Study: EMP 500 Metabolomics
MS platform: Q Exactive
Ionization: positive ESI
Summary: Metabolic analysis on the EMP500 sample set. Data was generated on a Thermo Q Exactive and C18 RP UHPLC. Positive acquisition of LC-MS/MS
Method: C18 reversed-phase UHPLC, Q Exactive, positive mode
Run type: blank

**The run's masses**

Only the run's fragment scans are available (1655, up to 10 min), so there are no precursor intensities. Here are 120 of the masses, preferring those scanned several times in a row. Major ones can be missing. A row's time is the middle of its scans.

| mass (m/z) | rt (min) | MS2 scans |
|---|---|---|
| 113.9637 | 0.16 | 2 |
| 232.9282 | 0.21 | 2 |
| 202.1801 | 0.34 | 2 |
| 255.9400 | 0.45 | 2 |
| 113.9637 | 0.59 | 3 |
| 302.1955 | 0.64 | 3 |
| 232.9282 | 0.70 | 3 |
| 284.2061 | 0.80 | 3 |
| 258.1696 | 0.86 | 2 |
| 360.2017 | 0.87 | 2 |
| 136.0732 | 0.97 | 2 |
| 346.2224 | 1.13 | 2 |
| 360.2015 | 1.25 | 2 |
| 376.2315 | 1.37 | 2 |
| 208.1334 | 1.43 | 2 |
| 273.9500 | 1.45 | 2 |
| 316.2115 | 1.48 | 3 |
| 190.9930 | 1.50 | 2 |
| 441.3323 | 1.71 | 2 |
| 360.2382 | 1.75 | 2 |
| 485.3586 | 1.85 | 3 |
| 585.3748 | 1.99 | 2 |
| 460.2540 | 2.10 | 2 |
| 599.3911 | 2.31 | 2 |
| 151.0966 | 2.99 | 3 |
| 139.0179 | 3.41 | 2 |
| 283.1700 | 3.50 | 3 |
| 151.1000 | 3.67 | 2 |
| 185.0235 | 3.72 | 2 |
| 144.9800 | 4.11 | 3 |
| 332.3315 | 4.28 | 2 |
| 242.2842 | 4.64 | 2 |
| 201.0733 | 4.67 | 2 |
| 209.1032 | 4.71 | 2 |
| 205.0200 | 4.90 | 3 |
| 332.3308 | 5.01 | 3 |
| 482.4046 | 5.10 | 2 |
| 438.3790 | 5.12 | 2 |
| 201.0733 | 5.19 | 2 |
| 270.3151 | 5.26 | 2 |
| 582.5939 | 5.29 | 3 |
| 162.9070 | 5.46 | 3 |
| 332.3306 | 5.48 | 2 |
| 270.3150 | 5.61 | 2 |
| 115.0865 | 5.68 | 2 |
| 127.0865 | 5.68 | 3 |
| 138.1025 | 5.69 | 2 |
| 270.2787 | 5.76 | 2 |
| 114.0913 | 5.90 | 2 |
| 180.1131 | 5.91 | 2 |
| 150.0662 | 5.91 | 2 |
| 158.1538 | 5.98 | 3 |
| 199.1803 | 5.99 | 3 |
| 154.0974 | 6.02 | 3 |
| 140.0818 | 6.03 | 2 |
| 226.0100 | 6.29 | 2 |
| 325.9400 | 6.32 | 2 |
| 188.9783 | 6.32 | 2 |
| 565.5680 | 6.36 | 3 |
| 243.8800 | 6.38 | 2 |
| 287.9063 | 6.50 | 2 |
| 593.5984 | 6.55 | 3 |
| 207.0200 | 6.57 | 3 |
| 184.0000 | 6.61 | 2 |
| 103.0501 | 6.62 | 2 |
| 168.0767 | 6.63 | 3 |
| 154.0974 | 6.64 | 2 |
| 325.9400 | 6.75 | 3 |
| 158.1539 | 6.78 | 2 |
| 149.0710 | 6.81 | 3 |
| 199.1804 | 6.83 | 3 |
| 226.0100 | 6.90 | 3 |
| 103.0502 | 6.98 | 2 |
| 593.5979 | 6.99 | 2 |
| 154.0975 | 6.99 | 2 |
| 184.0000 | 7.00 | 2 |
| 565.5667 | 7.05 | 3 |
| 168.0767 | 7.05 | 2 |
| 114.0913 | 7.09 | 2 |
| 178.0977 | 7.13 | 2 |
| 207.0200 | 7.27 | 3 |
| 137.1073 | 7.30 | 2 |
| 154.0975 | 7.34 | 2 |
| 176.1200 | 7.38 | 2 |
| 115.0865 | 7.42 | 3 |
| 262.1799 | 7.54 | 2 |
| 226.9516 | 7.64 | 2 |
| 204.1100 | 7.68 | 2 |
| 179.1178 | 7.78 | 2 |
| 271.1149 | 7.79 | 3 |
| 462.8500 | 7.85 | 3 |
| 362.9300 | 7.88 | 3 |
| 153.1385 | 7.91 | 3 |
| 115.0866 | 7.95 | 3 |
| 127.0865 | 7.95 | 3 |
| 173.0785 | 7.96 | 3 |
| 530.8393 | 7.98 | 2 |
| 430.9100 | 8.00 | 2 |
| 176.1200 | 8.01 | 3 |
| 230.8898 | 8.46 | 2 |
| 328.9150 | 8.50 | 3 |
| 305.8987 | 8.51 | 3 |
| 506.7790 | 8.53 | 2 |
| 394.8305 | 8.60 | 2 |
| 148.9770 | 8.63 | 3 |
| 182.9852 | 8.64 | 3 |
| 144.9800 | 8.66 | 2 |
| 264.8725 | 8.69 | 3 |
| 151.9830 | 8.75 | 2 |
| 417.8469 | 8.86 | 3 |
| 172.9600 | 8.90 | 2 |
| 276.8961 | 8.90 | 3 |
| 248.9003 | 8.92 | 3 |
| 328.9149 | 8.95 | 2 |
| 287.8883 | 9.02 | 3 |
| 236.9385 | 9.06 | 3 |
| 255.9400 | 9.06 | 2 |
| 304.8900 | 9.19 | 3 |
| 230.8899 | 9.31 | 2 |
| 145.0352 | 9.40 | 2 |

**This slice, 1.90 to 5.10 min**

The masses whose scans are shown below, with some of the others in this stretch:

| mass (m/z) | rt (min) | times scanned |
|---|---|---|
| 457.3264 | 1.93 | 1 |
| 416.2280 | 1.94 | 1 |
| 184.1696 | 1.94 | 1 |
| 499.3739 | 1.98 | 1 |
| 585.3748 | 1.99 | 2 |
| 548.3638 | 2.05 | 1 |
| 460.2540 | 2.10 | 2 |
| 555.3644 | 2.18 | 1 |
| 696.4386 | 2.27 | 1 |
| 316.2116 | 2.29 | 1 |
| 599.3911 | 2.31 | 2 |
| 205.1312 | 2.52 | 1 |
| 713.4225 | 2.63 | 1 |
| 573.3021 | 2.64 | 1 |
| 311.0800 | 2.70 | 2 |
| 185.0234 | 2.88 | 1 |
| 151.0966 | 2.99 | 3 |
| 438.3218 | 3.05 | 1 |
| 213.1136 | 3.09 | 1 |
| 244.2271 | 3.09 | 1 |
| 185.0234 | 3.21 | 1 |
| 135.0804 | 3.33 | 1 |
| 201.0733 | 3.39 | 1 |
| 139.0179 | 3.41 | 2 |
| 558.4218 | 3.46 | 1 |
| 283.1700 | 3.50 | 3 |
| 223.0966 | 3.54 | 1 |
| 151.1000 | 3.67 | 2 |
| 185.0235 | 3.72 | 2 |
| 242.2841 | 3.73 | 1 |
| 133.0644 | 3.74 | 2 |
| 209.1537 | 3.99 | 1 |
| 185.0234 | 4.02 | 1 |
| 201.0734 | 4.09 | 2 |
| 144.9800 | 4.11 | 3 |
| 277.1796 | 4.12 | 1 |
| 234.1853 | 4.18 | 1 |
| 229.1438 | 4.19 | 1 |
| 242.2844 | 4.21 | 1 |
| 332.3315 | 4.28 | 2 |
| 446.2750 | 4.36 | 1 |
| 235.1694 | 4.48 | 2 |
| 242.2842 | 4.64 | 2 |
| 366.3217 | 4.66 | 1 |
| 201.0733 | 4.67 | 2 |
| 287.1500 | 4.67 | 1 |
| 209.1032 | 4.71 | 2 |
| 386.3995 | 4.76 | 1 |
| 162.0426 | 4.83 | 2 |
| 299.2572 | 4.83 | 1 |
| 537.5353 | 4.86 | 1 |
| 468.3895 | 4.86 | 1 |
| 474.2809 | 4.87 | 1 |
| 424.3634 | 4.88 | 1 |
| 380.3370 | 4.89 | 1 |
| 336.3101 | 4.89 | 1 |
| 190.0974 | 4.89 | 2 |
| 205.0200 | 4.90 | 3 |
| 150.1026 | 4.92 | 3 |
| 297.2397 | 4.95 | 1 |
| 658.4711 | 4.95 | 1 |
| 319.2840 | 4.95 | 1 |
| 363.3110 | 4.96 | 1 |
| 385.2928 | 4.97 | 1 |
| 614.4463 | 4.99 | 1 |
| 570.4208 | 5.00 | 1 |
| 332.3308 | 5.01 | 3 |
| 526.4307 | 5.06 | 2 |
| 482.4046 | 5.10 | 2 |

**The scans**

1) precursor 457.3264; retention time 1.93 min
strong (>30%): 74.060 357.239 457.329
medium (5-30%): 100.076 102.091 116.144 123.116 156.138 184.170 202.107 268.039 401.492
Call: C24H45N2O6+; most likely C24H44N2O6 as [M+H]+. No structure assigned. Likely class: Piperidines.
Candidates for C24H44N2O6 [M+H]+, with the chance of each:
- 0.11 CC1(C)CC(O)CC(C)(C)N1OC(=O)CCCCC(=O)ON1C(C)(C)CC(O)CC1(C)C
- 0.08 CCON1C(C)(C)CC(OC(=O)CCC(=O)OC2CC(C)(C)N(O)C(C)(C)C2)CC1(C)C
- 0.06 CC1(C)CC(OC(=O)CCC(=O)OCCN2C(C)(C)CC(O)CC2(C)C)CC(C)(C)N1O (in silico)
- 0.06 CCC(CC(=O)OC1CC(C)(C)N(O)C(C)(C)C1)C(=O)OC1CC(C)(C)N(O)C(C)(C)C1
- 0.69 something else
Peak formulas, by exact mass:
- 74.060 C3H8NO+
- 100.076 C5H10NO+
- 102.091 C5H12NO+
- 116.144 C7H18N+
- 123.116 C9H15+
- 156.138 C9H18NO+
- 184.170 C11H22NO+
- 202.107 C9H16NO4+
- 357.239 C18H33N2O5+
- 457.329 C24H45N2O6+ (precursor)

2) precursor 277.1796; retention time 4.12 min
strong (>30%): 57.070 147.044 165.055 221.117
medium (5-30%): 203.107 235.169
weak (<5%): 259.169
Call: Ion formula C17H25O3+; adduct and structure open. Likely class: Cinnamic acids and derivatives.
Peak formulas, by exact mass:
- 57.070 C4H9+
- 147.044 C9H7O2+
- 165.055 C9H9O3+
- 203.107 C13H15O2+ loss of C4H10O
- 221.117 C13H17O3+ loss of C4H8
- 235.169 C15H23O2+ loss of C2H2O

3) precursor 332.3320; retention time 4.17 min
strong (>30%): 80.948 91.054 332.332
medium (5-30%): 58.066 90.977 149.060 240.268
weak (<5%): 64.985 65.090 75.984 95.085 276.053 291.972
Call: [M]+ of C23H42N: Benzyl-dimethyl-tetradecylammonium, CCCCCCCCCCCCCC[N+](C)(C)Cc1ccccc1, or an isomer much like it. Likely class: Benzene and substituted derivatives.
Peak formulas, by exact mass:
- 58.066 C3H8N+
- 91.054 C7H7+
- 95.085 C7H11+
- 240.268 C16H34N+ loss of C7H8
- 332.332 C23H42N+ (precursor)

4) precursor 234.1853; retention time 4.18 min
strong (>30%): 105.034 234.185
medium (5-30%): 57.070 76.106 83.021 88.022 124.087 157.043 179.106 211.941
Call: Ion formula C15H24NO+; adduct and structure open. Likely class: Benzene and substituted derivatives.
Peak formulas, by exact mass:
- 57.070 C4H9+
- 105.034 C7H5O+
- 234.185 C15H24NO+ (precursor)

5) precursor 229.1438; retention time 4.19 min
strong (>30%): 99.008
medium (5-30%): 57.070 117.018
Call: C12H21O4+; most likely C12H20O4 as [M+H]+. No structure assigned. Likely class: Fatty Acyls.
Peak formulas, by exact mass:
- 57.070 C4H9+
- 99.008 C4H3O3+
- 117.018 C4H5O4+

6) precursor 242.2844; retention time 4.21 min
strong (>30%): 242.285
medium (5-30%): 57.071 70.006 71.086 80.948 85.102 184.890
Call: Ion formula C16H36N+; adduct and structure open. Likely class: Organonitrogen compounds.
Peak formulas, by exact mass:
- 57.071 C4H9+
- 71.086 C5H11+
- 85.102 C6H13+
- 242.285 C16H36N+ (precursor)

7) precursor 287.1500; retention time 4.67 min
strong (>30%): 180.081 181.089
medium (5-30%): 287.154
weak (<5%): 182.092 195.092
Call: Level 4: C15H18N4O2 | [M+H]+.
Peak formulas, by exact mass:
- 180.081 C13H10N+
- 181.089 C13H11N+•
- 287.154 C15H19N4O2+ (precursor)

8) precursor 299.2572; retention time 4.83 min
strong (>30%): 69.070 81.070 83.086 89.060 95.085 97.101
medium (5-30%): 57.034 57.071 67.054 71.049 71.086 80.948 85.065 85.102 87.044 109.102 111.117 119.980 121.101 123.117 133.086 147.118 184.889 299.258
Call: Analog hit: FOH 18:2 | [M+H]+ | delta +31.9898 | +O2. So [M+H]+ of C18H34O3. Most simply two more oxygens, position undetermined. Treat the relationship as a lead only.
Peak formulas, by exact mass:
- 57.071 C4H9+
- 67.054 C5H7+
- 69.070 C5H9+
- 71.049 C4H7O+
- 71.086 C5H11+
- 81.070 C6H9+
- 83.086 C6H11+
- 85.102 C6H13+
- 87.044 C4H7O2+
- 95.085 C7H11+
- 97.101 C7H13+
- 109.102 C8H13+
- 111.117 C8H15+
- 123.117 C9H15+
- 299.258 C18H35O3+ (precursor)

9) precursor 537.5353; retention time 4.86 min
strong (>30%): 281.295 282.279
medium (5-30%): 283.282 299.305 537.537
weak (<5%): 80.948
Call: [M+H]+ of C34H68N2O2; a weak lead is N-[2-(hexadecanoylamino)ethyl]hexadecanamide, CCCCCCCCCCCCCCCC(=O)NCCNC(=O)CCCCCCCCCCCCCCC or something close to it. Likely class: Fatty Acyls.
Peak formulas, by exact mass:
- 281.295 C18H37N2+
- 282.279 C18H36NO+
- 299.305 C18H39N2O+
- 537.537 C34H69N2O2+ (precursor)

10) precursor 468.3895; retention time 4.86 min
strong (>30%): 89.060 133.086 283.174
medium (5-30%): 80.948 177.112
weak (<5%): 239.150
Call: C24H54NO7+; most likely C24H50O7 as [M+NH4]+. No structure assigned. Likely class: Organooxygen compounds.
Candidates for C24H50O7 [M+NH4]+, with the chance of each:
- 0.15 Hexaethylene glycol monododecyl ether, CCCCCCCCCCCCOCCOCCOCCOCCOCCOCCO
- 0.05 CCCCCCCCCCC(C)OCCOCCOCCOCCOCCOCCO (in silico)
- 0.04 CCCCCCCC(CCCC)OCCOCCOCCOCCOCCOCCO
- 0.76 something else
Peak formulas, by exact mass:
- 283.174 C12H27O7+

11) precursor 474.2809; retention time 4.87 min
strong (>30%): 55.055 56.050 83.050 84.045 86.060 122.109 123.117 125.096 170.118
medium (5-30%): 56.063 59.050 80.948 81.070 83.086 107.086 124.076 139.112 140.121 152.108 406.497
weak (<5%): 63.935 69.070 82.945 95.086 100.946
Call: C22H40N3O8+; most likely C22H36N2O8 as [M+NH4]+. No structure assigned. Another ion of the same compound would help confirm this.
Peak formulas, by exact mass:
- 55.055 C4H7+
- 56.050 C3H6N+
- 59.050 C3H7O+
- 69.070 C5H9+
- 81.070 C6H9+
- 83.050 C5H7O+
- 83.086 C6H11+
- 84.045 C4H6NO+
- 86.060 C4H8NO+
- 95.086 C7H11+
- 107.086 C8H11+
- 123.117 C9H15+
- 124.076 C7H10NO+
- 125.096 C8H13O+
- 139.112 C9H15O+
- 152.108 C9H14NO+
- 170.118 C9H16NO2+

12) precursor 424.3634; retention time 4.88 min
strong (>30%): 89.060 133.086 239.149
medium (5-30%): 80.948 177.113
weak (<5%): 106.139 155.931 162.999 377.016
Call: [M+NH4]+ of C22H46O6; probably Laureth-5, CCCCCCCCCCCCOCCOCCOCCOCCOCCO or a near isomer. Likely class: Organooxygen compounds.
Candidates for C22H46O6 [M+NH4]+, with the chance of each:
- 0.48 Laureth-5, CCCCCCCCCCCCOCCOCCOCCOCCOCCO
- 0.17 CCCCCCCCCCC(C)OCCOCCOCCOCCOCCO
- 0.09 CCCCCCCCCC(CC)OCCOCCOCCOCCOCCO
- 0.04 CCCCCCCC(CCCC)OCCOCCOCCOCCOCCO
- 0.22 something else
Peak formulas, by exact mass:
- 239.149 C10H23O6+

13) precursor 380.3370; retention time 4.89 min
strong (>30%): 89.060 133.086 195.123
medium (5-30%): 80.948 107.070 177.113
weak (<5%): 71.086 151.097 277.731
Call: [M+NH4]+ of C20H42O5; a weak lead is 3,6,9,12-Tetraoxatetracosan-1-ol, CCCCCCCCCCCCOCCOCCOCCOCCO or something close to it. Likely class: Organooxygen compounds.
Peak formulas, by exact mass:
- 107.070 C4H11O3+
- 151.097 C6H15O4+
- 195.123 C8H19O5+

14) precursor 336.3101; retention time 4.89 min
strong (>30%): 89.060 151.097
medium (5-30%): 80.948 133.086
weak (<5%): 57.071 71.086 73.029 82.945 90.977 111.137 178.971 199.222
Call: [M+NH4]+ of C18H38O4; probably Triethylene Glycol Monododecyl Ether, CCCCCCCCCCCCOCCOCCOCCO or a near isomer. Likely class: Organooxygen compounds.
Peak formulas, by exact mass:
- 57.071 C4H9+
- 151.097 C6H15O4+

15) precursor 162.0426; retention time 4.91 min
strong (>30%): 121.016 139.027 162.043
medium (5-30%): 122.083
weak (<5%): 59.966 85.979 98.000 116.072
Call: Probably not a sample metabolite as such: calcium adduct ion, CaC2H10N4O2+.

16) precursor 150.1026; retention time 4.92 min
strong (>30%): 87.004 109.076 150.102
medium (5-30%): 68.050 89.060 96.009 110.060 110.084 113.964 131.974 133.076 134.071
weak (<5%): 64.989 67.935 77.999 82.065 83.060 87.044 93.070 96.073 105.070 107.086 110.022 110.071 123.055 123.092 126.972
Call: Ion formula C8H12N3+; adduct and structure open. A better scan would help confirm this.

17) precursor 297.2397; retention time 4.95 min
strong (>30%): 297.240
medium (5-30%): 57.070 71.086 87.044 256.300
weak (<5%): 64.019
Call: [M+Na]+ of C16H34O3; probably 2-(2-dodecoxyethoxy)ethanol, CCCCCCCCCCCCOCCOCCO or a near isomer. Likely class: Organooxygen compounds. Another ion of the same compound would help confirm this.
Peak formulas, by exact mass:
- 57.070 C4H9+
- 71.086 C5H11+
- 87.044 C4H7O2+
- 297.240 C16H34NaO3+ (precursor)

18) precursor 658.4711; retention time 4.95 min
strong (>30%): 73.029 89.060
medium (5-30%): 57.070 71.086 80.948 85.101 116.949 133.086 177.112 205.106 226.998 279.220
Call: Ion formula probably C32H68NO12+.
Peak formulas, by exact mass:
- 57.070 C4H9+
- 71.086 C5H11+
- 73.029 C3H5O2+
- 85.101 C6H13+
- 89.060 C4H9O2+
- 133.086 C6H13O3+
- 177.112 C8H17O4+

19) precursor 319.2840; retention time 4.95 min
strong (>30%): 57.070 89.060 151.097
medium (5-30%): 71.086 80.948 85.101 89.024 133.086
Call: Appears at about the same time as scan 14, and together they fit one molecule, C18H38O4, as [M+NH4]+ there and [M+H]+ here. [M+H]+ of Triethylene Glycol Monododecyl Ether (C18H38O4); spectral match. CCCCCCCCCCCCOCCOCCOCCO Chain, branch and double-bond positions are not determined.
Peak formulas, by exact mass:
- 57.070 C4H9+
- 71.086 C5H11+
- 85.101 C6H13+
- 151.097 C6H15O4+

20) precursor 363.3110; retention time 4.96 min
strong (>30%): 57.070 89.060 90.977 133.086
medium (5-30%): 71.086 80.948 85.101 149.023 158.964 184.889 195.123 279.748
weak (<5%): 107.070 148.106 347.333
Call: Appears at about the same time as scan 13, and together they fit one molecule, C20H42O5, as [M+NH4]+ there and [M+H]+ here. [M+H]+ of C20H42O5; a weak lead is 3,6,9,12-Tetraoxatetracosan-1-ol, CCCCCCCCCCCCOCCOCCOCCOCCO or something close to it. Likely class: Organooxygen compounds.
Peak formulas, by exact mass:
- 57.070 C4H9+
- 71.086 C5H11+
- 85.101 C6H13+
- 107.070 C4H11O3+
- 195.123 C8H19O5+

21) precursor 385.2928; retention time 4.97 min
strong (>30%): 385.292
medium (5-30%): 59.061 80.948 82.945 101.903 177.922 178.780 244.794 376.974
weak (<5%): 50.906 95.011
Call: Appears at about the same time as scan 13, and together they fit one molecule, C20H42O5, as [M+NH4]+ there and [M+Na]+ here. The ion is then C20H42NaO5+.

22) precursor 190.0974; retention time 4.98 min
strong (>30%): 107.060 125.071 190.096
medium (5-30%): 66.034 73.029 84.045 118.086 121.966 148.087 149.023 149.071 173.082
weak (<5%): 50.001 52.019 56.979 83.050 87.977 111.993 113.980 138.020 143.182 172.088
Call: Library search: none. Formula: undetermined. Mass differences fit H2O to 172.088, C2H2O to 148.087. Fragments with one fitting formula: 148.087 C8H10N3+, 107.060 C6H7N2+, 84.045 C4H6NO+, 83.050 C5H7O+, 66.034 C4H4N+. Possible markers: 84.045 (glutamate or glutamine fragment).

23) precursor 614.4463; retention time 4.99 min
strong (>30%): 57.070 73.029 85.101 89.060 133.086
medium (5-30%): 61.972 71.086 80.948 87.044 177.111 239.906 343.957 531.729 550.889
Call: Ion formula probably C30H64NO11+. The call may need more than this one scan.
Peak formulas, by exact mass:
- 57.070 C4H9+
- 71.086 C5H11+
- 73.029 C3H5O2+
- 85.101 C6H13+
- 87.044 C4H7O2+
- 89.060 C4H9O2+
- 133.086 C6H13O3+
- 177.111 C8H17O4+

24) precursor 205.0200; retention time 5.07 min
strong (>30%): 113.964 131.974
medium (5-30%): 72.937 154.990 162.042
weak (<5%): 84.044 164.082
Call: Reads as inorganic or metal-containing ion.

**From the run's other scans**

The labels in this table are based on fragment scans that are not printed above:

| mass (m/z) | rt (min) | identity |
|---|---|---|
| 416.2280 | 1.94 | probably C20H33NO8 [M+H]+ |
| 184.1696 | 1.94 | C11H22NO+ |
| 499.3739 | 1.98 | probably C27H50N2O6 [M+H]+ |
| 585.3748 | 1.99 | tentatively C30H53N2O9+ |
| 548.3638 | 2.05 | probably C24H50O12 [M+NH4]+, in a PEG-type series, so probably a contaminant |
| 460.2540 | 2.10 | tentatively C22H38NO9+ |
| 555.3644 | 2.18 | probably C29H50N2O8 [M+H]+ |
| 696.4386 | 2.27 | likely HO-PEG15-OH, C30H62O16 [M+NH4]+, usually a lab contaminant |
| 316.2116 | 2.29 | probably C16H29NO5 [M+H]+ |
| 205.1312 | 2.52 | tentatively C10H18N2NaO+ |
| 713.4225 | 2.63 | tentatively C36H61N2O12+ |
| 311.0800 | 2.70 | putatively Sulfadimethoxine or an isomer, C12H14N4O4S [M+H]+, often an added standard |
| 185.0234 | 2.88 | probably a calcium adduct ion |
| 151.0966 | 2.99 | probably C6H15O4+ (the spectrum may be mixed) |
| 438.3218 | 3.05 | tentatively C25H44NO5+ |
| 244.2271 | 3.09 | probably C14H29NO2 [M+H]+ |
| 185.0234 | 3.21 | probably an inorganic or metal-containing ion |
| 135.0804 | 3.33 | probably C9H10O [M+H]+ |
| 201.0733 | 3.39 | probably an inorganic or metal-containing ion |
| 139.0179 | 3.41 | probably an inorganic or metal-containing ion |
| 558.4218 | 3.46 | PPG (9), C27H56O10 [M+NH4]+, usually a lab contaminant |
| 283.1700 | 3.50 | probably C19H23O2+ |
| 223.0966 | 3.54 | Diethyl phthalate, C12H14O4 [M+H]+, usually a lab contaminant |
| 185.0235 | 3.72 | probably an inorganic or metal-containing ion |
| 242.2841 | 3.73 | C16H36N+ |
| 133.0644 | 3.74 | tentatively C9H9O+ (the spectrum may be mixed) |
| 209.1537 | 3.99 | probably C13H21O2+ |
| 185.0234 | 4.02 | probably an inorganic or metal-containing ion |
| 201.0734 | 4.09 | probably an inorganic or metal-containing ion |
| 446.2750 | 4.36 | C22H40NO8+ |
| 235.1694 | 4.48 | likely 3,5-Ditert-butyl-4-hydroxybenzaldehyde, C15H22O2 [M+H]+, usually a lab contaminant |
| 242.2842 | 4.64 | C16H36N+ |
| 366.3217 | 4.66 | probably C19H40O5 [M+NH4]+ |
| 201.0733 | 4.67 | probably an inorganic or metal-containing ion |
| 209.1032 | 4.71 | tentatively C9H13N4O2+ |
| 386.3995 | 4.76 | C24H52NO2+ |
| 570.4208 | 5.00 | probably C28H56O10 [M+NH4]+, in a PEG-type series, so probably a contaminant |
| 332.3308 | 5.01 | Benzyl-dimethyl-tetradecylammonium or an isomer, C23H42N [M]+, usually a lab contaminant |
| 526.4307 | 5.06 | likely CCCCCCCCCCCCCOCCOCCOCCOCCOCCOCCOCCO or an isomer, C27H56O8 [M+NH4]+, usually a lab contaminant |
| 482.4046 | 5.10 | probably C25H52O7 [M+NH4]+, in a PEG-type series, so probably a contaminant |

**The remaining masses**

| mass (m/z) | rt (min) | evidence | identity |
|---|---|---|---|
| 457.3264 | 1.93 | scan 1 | probably C24H44N2O6 [M+H]+ |
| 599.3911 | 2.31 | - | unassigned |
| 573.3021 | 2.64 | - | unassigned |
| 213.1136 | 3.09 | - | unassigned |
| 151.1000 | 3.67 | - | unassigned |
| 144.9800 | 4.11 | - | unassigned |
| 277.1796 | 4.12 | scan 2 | C17H25O3+ |
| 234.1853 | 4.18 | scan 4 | C15H24NO+ |
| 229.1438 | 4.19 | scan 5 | probably C12H20O4 [M+H]+ |
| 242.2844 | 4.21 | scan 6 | C16H36N+ |
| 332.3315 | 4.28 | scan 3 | Benzyl-dimethyl-tetradecylammonium or an isomer, C23H42N [M]+, usually a lab contaminant |
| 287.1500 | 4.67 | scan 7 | probably C15H18N4O2 [M+H]+ |
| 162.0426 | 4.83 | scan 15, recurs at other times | probably a calcium adduct ion (perhaps background, or a peak's tail) |
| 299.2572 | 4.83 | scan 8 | probably C18H34O3 [M+H]+ |
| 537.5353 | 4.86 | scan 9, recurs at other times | tentatively N-[2-(hexadecanoylamino)ethyl]hexadecanamide or an isomer, C34H68N2O2 [M+H]+, usually a lab contaminant (perhaps background, or a peak's tail) |
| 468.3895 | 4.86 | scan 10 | probably C24H50O7 [M+NH4]+, in a PEG-type series, so probably a contaminant |
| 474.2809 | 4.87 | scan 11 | probably C22H36N2O8 [M+NH4]+ |
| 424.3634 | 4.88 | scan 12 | likely Laureth-5 or an isomer, C22H46O6 [M+NH4]+, usually a lab contaminant |
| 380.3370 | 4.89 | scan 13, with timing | probably [M+NH4]+ of the molecule that gives 363.3110 (tentatively 3,6,9,12-Tetraoxatetracosan-1-ol or an isomer), usually a lab contaminant |
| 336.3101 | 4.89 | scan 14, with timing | probably [M+NH4]+ of the molecule that gives 319.2840 (putatively Triethylene Glycol Monododecyl Ether or an isomer), usually a lab contaminant |
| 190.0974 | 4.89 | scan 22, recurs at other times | unassigned (perhaps background, or a peak's tail) |
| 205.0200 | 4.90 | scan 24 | probably an inorganic or metal-containing ion |
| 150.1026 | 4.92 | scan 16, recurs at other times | probably C8H12N3+ (perhaps background, or a peak's tail) |
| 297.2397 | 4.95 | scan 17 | likely 2-(2-dodecoxyethoxy)ethanol or an isomer, C16H34O3 [M+Na]+, usually a lab contaminant |
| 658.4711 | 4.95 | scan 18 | tentatively C32H68NO12+, in a PEG-type series, so probably a contaminant |
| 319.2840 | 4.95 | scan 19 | putatively Triethylene Glycol Monododecyl Ether or an isomer, C18H38O4 [M+H]+, usually a lab contaminant |
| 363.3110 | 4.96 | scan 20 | tentatively 3,6,9,12-Tetraoxatetracosan-1-ol or an isomer, C20H42O5 [M+H]+, usually a lab contaminant |
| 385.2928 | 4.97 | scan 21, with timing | probably [M+Na]+ of the molecule that gives 363.3110 (tentatively 3,6,9,12-Tetraoxatetracosan-1-ol or an isomer), usually a lab contaminant |
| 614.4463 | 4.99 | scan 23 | tentatively C30H64NO11+, in a PEG-type series, so probably a contaminant |

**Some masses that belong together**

- At 4.95 min, 2 masses probably come from one molecule, putatively Triethylene Glycol Monododecyl Ether or an isomer (C18H38O4), usually a lab contaminant: 319.2840 [M+H]+ and 336.3101 [M+NH4]+.
- At 4.96 min, 3 masses probably come from one molecule, tentatively 3,6,9,12-Tetraoxatetracosan-1-ol or an isomer (C20H42O5), usually a lab contaminant: 363.3110 [M+H]+, 385.2928 [M+Na]+ and 380.3370 [M+NH4]+.